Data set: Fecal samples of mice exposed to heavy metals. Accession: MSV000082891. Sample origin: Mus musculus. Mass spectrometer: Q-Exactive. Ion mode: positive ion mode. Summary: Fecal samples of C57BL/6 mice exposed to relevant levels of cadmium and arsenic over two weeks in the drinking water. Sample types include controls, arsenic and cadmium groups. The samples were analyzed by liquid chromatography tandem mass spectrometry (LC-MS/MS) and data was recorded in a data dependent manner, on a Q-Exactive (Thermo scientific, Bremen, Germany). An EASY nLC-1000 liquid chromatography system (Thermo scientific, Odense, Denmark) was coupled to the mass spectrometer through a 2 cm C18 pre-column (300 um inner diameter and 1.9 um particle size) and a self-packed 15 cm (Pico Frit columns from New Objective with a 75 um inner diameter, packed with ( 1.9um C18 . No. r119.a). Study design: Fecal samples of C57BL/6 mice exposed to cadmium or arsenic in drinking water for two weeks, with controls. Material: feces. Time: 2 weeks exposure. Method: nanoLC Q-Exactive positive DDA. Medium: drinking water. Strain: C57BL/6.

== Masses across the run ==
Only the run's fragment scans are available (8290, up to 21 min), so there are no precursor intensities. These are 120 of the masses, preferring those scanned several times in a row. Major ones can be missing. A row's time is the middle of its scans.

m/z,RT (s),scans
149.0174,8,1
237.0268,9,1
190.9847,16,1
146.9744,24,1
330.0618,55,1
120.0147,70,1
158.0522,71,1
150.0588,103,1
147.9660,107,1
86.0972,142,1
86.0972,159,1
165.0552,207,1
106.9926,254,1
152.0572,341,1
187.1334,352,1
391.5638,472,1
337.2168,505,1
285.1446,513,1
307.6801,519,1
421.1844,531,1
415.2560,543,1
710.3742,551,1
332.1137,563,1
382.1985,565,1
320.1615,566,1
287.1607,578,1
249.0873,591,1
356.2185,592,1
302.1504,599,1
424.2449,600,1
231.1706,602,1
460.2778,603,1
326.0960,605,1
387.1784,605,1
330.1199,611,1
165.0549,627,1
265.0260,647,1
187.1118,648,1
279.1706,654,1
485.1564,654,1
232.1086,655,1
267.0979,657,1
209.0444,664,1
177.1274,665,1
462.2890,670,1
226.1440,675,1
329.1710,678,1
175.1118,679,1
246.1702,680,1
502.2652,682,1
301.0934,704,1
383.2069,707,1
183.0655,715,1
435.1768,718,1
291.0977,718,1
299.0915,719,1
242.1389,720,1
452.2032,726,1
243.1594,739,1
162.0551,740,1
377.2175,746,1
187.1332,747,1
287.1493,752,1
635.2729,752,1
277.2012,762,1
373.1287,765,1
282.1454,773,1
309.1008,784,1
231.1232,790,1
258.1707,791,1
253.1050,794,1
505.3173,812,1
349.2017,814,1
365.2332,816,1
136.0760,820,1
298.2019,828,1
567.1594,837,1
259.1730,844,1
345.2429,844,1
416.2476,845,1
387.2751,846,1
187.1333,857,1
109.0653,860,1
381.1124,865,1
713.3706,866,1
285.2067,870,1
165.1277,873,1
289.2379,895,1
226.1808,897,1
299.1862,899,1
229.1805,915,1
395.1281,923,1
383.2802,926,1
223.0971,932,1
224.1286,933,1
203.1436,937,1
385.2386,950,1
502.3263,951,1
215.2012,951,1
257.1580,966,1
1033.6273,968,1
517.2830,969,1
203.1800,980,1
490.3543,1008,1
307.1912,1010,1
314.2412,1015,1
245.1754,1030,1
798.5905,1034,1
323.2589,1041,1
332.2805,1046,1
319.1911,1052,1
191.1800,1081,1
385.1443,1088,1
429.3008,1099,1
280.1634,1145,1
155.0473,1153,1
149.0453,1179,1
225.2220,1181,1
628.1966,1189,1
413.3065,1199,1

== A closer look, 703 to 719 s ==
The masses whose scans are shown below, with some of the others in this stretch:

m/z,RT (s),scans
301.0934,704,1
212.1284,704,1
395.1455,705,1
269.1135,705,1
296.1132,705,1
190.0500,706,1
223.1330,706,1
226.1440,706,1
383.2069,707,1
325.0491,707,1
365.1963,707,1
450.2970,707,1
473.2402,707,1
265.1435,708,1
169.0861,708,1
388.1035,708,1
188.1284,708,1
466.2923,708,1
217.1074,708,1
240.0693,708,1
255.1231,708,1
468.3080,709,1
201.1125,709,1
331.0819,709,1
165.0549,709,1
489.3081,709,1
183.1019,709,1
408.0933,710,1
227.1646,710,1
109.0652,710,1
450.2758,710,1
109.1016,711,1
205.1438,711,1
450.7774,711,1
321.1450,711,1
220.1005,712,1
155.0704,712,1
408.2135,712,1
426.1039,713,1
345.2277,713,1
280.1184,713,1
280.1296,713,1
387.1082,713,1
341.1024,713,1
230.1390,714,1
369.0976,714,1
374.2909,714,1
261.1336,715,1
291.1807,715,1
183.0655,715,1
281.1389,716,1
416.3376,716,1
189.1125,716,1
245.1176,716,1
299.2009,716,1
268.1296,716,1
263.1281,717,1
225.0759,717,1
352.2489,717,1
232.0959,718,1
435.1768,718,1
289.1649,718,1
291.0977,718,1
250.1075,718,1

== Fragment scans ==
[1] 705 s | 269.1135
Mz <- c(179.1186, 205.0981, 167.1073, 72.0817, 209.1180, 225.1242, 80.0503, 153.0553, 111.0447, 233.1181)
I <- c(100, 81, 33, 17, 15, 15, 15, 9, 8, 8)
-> Ion C12H17N2O5+, likely [M+H]+ of C12H16N2O5; structure open. Estimated probability 0.83.
Chance of each structure for C12H16N2O5 [M+H]+:
22% CC(C)C(NC(=O)Cn1cccc1C(=O)O)C(=O)O (in silico)
78% not listed

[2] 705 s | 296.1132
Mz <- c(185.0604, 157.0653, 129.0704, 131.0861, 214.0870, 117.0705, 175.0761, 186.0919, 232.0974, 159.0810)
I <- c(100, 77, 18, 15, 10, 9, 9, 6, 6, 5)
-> Peaks explained: 214.0870 C13H12NO2+, 185.0604 C12H9O2+, 157.0653 C11H9O+, 131.0861 C10H11+, 129.0704 C10H9+, 117.0705 C9H9+. The ion is C14H18NO6+. Estimated probability 0.93. Likely class: Carboxylic acids and derivatives.

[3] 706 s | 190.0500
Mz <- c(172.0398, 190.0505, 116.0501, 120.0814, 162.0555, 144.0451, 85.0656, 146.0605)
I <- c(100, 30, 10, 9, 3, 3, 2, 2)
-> The ion is C10H8NO3+. Estimated probability 0.98.

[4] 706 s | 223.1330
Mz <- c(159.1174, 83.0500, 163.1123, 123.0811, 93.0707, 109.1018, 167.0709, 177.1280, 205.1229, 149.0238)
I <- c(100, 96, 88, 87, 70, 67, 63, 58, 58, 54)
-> The ion is C13H19O3+. Estimated probability 0.99.

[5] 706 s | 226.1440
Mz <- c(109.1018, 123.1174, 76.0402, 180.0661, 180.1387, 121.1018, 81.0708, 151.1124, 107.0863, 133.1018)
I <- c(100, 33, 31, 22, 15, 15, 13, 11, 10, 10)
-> The ion is C12H20NO3+. Estimated probability 1.00. Likely class: Carboxylic acids and derivatives.
Chance of each structure for C12H19NO3 [M+H]+:
12% 2-(3,7-dimethylocta-2,6-dienoylamino)acetic acid, CC(C)=CCCC(C)=CC(=O)NCC(=O)O (in silico)
3% (2-amino-2-oxoethyl) 3,7-dimethylocta-2,6-dienoate, CC(C)=CCCC(C)=CC(=O)OCC(N)=O
3% 2-(2-aminoacetyl)-3,7-dimethylocta-2,6-dienoic acid, CC(C)=CCCC(C)=C(C(=O)O)C(=O)CN
82% not listed

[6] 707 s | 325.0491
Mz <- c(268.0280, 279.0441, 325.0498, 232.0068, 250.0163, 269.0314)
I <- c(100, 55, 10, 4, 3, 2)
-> Precursor loses CH2O2 to 279.0441. Tentative formulas, best first: C13H13N2O6S+ 0.74. If right, neutral C13H12N2O6S, [M+H]+. If C13H13N2O6S+: assigned product ions: 279.0441 C12H11N2O4S+, 268.0280 C11H10NO5S+. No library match.

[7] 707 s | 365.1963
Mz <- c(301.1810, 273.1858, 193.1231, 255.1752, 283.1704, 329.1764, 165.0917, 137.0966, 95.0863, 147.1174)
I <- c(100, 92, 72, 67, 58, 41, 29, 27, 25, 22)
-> Ion C20H29O6+, likely [M+H]+ of C20H28O6; structure open. Estimated probability 0.75.

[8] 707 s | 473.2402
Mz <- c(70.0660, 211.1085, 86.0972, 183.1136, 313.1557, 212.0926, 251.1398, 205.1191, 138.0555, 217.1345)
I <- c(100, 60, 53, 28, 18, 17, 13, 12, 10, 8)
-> Assigned ions: 313.1557 C18H21N2O3+, 212.0926 C10H14NO4+, 211.1085 C10H15N2O3+, 183.1136 C9H15N2O2+, 86.0972 C5H12N+, 70.0660 C4H8N+. Ion C24H33N4O6+, likely [M+H]+ of C24H32N4O6; structure open. Estimated probability 0.90.

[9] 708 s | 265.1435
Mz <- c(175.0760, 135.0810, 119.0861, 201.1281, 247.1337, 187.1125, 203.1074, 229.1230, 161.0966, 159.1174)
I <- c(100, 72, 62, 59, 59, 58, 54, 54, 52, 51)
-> The ion is C15H21O4+. Estimated probability 1.00.

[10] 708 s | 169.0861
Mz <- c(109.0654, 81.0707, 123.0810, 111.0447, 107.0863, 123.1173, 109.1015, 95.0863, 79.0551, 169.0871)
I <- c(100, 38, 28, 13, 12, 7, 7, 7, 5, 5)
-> Fragments: 123.0810 C8H11O+, 111.0447 C6H7O2+, 109.0654 C7H9O+, 107.0863 C8H11+, 95.0863 C7H11+, 81.0707 C6H9+. The ion is C9H13O3+. Estimated probability 1.00.

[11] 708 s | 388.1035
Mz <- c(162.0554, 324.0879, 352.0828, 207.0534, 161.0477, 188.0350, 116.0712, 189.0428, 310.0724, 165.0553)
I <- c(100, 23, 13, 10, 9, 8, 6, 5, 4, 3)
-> Fragment formulas: 352.0828 C19H14NO6+, 324.0879 C18H14NO5+, 188.0350 C10H6NO3+, 162.0554 C9H8NO2+. The ion is best explained as C19H18NO8+.

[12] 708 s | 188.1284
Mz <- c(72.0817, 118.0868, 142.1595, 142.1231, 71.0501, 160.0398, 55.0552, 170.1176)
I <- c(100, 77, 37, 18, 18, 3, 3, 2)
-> Ion C9H18NO3+, likely [M+H]+ of C9H17NO3; structure open. Estimated probability 0.98.

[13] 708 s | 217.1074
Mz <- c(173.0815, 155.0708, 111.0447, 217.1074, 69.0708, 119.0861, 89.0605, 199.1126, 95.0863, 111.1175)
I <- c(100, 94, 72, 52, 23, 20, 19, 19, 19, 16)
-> The ion is C10H17O5+. Estimated probability 0.99.

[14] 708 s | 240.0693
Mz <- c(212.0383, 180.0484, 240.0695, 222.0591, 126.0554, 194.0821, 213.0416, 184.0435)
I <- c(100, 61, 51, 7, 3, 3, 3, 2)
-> Fragments: 222.0591 C11H12NO2S+, 212.0383 C9H10NO3S+, 180.0484 C9H10NOS+. Formula only (level 4): C11H13NO3S, [M+H]+.

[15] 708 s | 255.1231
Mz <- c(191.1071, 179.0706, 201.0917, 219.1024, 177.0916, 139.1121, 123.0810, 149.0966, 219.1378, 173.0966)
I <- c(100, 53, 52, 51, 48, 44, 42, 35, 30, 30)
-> Ion C13H19O5+, likely [M+H]+ of C13H18O5; structure open. Estimated probability 0.81.

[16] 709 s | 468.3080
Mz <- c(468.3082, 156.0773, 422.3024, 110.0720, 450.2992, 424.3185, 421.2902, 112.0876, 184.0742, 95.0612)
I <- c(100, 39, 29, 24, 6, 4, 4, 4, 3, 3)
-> Fragments: 422.3024 C23H40N3O4+, 156.0773 C6H10N3O2+. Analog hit: *NC(Cc1cnc[nH]1)C(=O)O with * = one 13:1 alkyl chain | [M+H]+ | delta +132.0423 | +C5H8O4. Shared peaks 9, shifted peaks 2. Formula C24H41N3O6, [M+H]+. The scaffold is a hypothesis.

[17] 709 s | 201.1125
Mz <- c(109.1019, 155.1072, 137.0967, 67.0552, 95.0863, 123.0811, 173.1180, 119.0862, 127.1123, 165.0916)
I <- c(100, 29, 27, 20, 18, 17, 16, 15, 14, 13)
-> Assigned ions: 155.1072 C9H15O2+, 137.0967 C9H13O+, 109.1019 C8H13+, 67.0552 C5H7+. The ion is C10H17O4+. Estimated probability 0.99.

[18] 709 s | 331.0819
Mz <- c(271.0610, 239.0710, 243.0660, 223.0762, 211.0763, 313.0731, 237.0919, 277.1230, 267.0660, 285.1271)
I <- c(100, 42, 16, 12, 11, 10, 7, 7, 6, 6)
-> The ion is C17H15O7+. Estimated probability 1.00.

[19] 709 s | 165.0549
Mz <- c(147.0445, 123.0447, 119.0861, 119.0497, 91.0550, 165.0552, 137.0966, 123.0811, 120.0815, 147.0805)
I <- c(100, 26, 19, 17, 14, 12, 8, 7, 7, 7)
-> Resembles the [M+H-H2O]+ spectrum of 3,4-dihydroxyphenylglycol (OCC(O)c1ccc(O)c(O)c1, m/z 153.0546); the precursor differs by +C. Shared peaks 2, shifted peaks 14. That gives C9H9O3+. Treat the relationship as a lead only.

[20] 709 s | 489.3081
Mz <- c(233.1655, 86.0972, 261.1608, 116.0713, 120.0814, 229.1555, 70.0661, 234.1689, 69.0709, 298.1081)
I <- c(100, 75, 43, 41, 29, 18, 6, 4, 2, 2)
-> The ion is C26H41N4O5+. Estimated probability 1.00. Likely class: Polypeptides.

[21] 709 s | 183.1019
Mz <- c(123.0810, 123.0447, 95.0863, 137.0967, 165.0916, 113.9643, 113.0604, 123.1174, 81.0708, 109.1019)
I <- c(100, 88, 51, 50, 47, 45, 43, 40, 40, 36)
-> The ion is C10H15O3+. Estimated probability 1.00.

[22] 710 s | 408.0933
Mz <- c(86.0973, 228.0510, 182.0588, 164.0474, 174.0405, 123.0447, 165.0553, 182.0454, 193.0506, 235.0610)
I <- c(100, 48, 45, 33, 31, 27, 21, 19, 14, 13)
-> The ion is best explained as C18H18NO10+.

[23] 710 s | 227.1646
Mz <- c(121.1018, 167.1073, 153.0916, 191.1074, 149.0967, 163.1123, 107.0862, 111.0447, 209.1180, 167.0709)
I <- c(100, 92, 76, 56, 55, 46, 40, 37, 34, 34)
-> Ion C13H23O3+, likely [M+H]+ of C13H22O3; structure open. Estimated probability 0.96.

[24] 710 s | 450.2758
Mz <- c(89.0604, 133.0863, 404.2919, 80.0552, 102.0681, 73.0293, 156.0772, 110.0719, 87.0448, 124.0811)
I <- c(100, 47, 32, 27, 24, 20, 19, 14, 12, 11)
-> Small ions: 156.0772 C6H10N3O2+, 110.0719 C5H8N3+, 89.0604 C4H9O2+, 87.0448 C4H7O2+, 73.0293 C3H5O2+. Commonly read as 89.0604 (polyethylene glycol unit), though other structures fit. Formula: undetermined. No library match.

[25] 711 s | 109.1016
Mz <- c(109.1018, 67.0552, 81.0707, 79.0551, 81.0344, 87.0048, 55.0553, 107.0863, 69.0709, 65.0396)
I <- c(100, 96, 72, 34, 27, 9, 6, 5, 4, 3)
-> The ion is C8H13+. Estimated probability 1.00.

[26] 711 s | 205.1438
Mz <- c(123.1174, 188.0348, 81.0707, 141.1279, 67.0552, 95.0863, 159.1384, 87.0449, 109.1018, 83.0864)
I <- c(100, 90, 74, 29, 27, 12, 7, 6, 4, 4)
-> Fragments: 141.1279 C9H17O+, 123.1174 C9H15+, 81.0707 C6H9+. Ion C10H21O4+, likely [M+H]+ of C10H20O4; structure open. Estimated probability 0.98.
Chance of each structure for C10H20O4 [M+H]+:
16% 2,10-dihydroxydecanoic acid, O=C(O)C(O)CCCCCCCCO
84% not listed

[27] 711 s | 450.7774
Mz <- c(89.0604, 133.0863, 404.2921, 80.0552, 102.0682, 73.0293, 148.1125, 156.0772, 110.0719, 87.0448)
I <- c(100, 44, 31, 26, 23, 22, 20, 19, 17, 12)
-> Small ions: 156.0772 C6H10N3O2+, 148.1125 C10H14N+, 110.0719 C5H8N3+, 89.0604 C4H9O2+, 73.0293 C3H5O2+. Commonly read as 110.0719 (histidine immonium), 89.0604 (polyethylene glycol unit), though other structures fit. Formula: undetermined. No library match.

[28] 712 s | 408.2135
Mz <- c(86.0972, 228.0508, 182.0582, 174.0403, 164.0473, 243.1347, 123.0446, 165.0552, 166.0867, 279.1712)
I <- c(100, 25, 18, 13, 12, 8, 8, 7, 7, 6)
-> Ion formula probably C20H30N3O6+. Estimated probability 0.61.

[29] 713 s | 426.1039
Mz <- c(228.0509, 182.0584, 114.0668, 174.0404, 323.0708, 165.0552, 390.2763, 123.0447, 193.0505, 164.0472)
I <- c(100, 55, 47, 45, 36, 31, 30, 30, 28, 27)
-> Small ions: 114.0668 C4H8N3O+. Formula: undetermined. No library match.

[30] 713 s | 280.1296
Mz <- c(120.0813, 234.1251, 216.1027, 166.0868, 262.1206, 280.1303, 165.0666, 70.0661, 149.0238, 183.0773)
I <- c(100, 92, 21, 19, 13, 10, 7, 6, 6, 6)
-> Ion formula probably C13H18N3O4+. Estimated probability 0.51.
Chance of each structure for C13H17N3O4 [M+H]+:
30% Cc1nn(C)c(=O)c(C(=O)N2CCCC2C(=O)O)c1C
70% not listed

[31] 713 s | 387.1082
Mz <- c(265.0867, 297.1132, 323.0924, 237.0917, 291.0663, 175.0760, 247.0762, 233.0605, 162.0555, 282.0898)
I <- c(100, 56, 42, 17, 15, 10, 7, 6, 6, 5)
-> Precursor loses CH2O2 + H2O to 323.0924. Peaks explained: 297.1132 C18H17O4+, 265.0867 C17H13O3+. Ion C20H19O8+, likely [M+H]+ of C20H18O8; structure open. Estimated probability 0.96.
Chance of each structure for C20H18O8 [M+H]+:
8% COc1cc(C=C2C(=O)OC(c3ccc(O)c(OC)c3)C2C(=O)O)ccc1O
6% COc1cc(C=C(C(=O)O)C(=Cc2ccc(O)c(OC)c2)C(=O)O)ccc1O
5% DCA-CC, COc1cc(C2Oc3c(OC)cc(C=CC(=O)O)cc3C2C(=O)O)ccc1O
3% COc1cc(C=C(C(=O)O)c2c(C=CC(=O)O)ccc(OC)c2O)ccc1O
78% not listed

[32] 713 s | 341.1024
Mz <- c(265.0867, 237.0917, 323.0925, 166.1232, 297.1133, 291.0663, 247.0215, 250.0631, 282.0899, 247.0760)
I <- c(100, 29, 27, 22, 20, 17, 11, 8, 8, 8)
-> Assigned ions: 323.0925 C19H15O5+, 265.0867 C17H13O3+, 237.0917 C16H13O2+. Ion C19H17O6+, likely [M+H]+ of C19H16O6; structure open. Estimated probability 0.94.

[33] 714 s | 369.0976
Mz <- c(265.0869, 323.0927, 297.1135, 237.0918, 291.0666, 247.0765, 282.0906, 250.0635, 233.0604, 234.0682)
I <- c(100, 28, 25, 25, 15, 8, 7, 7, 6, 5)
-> Comes out with scan 31, and together they fit one molecule, C20H18O8, as [M+H]+ there and [M+H-H2O]+ here. So this ion is probably C20H17O7+.
Chance of each structure for C20H18O8 [M+H-H2O]+:
9% DCA-CC, COc1cc(C2Oc3c(OC)cc(C=CC(=O)O)cc3C2C(=O)O)ccc1O
7% COc1cc(C=C2C(=O)OC(c3ccc(O)c(OC)c3)C2C(=O)O)ccc1O
7% Dehydrodiferulic dilactone, COc1cc(C2OC(=O)C3C(c4ccc(O)c(OC)c4)OC(=O)C23)ccc1O
3% COc1cc(C=C(C(=O)O)C(=Cc2ccc(O)c(OC)c2)C(=O)O)ccc1O
74% not listed

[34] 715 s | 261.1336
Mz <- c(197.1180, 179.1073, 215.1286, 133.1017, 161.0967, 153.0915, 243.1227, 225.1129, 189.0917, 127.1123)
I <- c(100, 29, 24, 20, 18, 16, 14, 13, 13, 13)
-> Peaks explained: 215.1286 C11H19O4+, 197.1180 C11H17O3+, 179.1073 C11H15O2+, 133.1017 C10H13+. Ion C12H21O6+, likely [M+H]+ of C12H20O6; structure open. Estimated probability 0.93.
Chance of each structure for C12H20O6 [M+H]+:
7% O=C(O)CCCCCCCC(=O)CC(O)C(=O)O (in silico)
4% 8-[(2S,4S)-2,4-dihydroxy-3-oxooxolan-2-yl]octanoic acid, O=C(O)CCCCCCCC1(O)OCC(O)C1=O
89% not listed

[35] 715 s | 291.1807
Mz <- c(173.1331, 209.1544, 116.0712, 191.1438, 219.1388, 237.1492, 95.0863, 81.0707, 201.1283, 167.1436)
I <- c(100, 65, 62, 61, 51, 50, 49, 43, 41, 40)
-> Precursor loses 3 H2O to 237.1492. Small ions: 116.0712 C5H10NO2+, 95.0863 C7H11+, 81.0707 C6H9+. Formula: undetermined. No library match.

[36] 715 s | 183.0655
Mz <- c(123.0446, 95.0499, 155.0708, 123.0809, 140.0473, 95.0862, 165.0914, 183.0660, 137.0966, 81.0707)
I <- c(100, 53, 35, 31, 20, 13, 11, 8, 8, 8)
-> Precursor loses CO to 155.0708, C2H4O2 to 123.0446. [M+H]+ of C9H10O4; a weak lead is Syringaldehyde, COc1cc(C=O)cc(OC)c1O or something close to it. Estimated probability 0.53. Likely class: Phenols.

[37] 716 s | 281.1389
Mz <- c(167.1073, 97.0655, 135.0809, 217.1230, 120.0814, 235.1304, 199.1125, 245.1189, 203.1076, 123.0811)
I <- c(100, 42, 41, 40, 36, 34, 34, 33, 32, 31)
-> Formula only (level 4): C15H20O5, [M+H]+.

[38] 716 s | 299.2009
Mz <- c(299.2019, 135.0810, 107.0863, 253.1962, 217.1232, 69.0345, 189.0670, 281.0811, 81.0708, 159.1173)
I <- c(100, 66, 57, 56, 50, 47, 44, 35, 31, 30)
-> The ion is C20H27O2+. Estimated probability 1.00.

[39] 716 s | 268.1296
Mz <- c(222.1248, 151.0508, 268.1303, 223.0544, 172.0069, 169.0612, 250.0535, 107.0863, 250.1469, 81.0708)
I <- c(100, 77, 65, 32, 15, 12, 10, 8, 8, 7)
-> Precursor loses CH2O2 to 222.1248. Ion C12H18N3O4+, likely [M+H]+ of C12H17N3O4; structure open. Estimated probability 0.80. Likely class: Carboxylic acids and derivatives.

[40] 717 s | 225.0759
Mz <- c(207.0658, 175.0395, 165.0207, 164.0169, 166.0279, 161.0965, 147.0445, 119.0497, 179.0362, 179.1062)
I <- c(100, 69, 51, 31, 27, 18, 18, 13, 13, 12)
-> Precursor loses H2O to 207.0658. [M+H]+ of C11H12O5, probably Sinapic acid, COc1cc(C=CC(=O)O)cc(OC)c1O. Estimated probability 0.80. Likely class: Cinnamic acids and derivatives.
Chance of each structure for C11H12O5 [M+H]+:
80% Sinapic acid, COc1cc(C=CC(=O)O)cc(OC)c1O
20% not listed

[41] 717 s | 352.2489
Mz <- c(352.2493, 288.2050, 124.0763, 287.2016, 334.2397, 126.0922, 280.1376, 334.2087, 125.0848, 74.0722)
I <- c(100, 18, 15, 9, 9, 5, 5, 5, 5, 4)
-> Precursor loses H2O to 334.2397. Small ions: 126.0922 C7H12NO+, 74.0722 C2H8N3+. Formula: undetermined. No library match.

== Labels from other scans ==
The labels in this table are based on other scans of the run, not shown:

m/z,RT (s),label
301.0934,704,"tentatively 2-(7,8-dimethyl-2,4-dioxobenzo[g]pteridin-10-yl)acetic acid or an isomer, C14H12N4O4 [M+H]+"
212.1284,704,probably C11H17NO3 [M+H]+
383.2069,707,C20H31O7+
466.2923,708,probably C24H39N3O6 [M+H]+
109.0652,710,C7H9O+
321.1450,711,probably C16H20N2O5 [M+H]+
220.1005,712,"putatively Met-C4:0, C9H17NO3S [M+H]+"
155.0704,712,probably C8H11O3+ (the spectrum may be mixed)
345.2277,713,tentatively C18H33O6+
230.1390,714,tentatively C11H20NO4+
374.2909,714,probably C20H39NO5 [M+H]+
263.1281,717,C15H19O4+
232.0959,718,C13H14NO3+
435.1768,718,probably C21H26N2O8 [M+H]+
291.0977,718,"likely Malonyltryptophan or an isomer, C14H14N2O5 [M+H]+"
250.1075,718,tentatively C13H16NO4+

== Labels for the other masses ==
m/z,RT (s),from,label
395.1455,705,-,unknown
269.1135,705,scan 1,probably C12H16N2O5 [M+H]+
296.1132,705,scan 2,C14H18NO6+
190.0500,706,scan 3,C10H8NO3+
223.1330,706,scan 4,C13H19O3+
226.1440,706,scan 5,C12H20NO3+
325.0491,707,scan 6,unknown
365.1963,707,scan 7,probably C20H28O6 [M+H]+
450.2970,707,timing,probably [M+H-H2O]+ of the molecule that gives 468.3080 (C24H41N3O6)
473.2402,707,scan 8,probably C24H32N4O6 [M+H]+
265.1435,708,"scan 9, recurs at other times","C15H21O4+ (perhaps background, or a peak's tail)"
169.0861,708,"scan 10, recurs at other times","C9H13O3+ (perhaps background, or a peak's tail)"
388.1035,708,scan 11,C19H18NO8+
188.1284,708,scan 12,probably C9H17NO3 [M+H]+
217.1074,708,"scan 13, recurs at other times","C10H17O5+ (perhaps background, or a peak's tail)"
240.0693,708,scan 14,probably C11H13NO3S [M+H]+
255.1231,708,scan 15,probably C13H18O5 [M+H]+
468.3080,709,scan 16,probably C24H41N3O6 [M+H]+
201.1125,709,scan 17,C10H17O4+
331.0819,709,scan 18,C17H15O7+
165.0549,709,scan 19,C9H9O3+
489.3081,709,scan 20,C26H41N4O5+
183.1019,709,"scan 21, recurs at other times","C10H15O3+ (perhaps background, or a peak's tail)"
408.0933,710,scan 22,C18H18NO10+
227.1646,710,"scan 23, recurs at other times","probably C13H22O3 [M+H]+ (perhaps background, or a peak's tail)"
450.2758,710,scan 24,unknown
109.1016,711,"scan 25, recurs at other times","C8H13+ (perhaps background, or a peak's tail)"
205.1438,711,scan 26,probably C10H20O4 [M+H]+
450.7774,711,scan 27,unknown
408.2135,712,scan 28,tentatively C20H30N3O6+
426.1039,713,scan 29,unknown
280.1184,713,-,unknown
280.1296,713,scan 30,tentatively C13H18N3O4+
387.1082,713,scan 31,probably C20H18O8 [M+H]+
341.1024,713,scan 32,probably C19H16O6 [M+H]+
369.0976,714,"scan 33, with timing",probably [M+H-H2O]+ of the molecule that gives 387.1082 (C20H18O8)
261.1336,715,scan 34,probably C12H20O6 [M+H]+
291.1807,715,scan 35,unknown
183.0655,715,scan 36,"tentatively Syringaldehyde or an isomer, C9H10O4 [M+H]+"
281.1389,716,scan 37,probably C15H20O5 [M+H]+
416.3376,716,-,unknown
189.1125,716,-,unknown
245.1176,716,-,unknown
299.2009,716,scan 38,C20H27O2+
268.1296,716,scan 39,probably C12H17N3O4 [M+H]+
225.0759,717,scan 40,"likely Sinapic acid, C11H12O5 [M+H]+"
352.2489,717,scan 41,unknown
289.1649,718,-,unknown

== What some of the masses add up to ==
- At 709 s, 2 masses probably come from one molecule, C24H41N3O6: 468.3080 [M+H]+ and 450.2970 [M+H-H2O]+.
- At 713 s, 2 masses probably come from one molecule, C20H18O8: 387.1082 [M+H]+ and 369.0976 [M+H-H2O]+.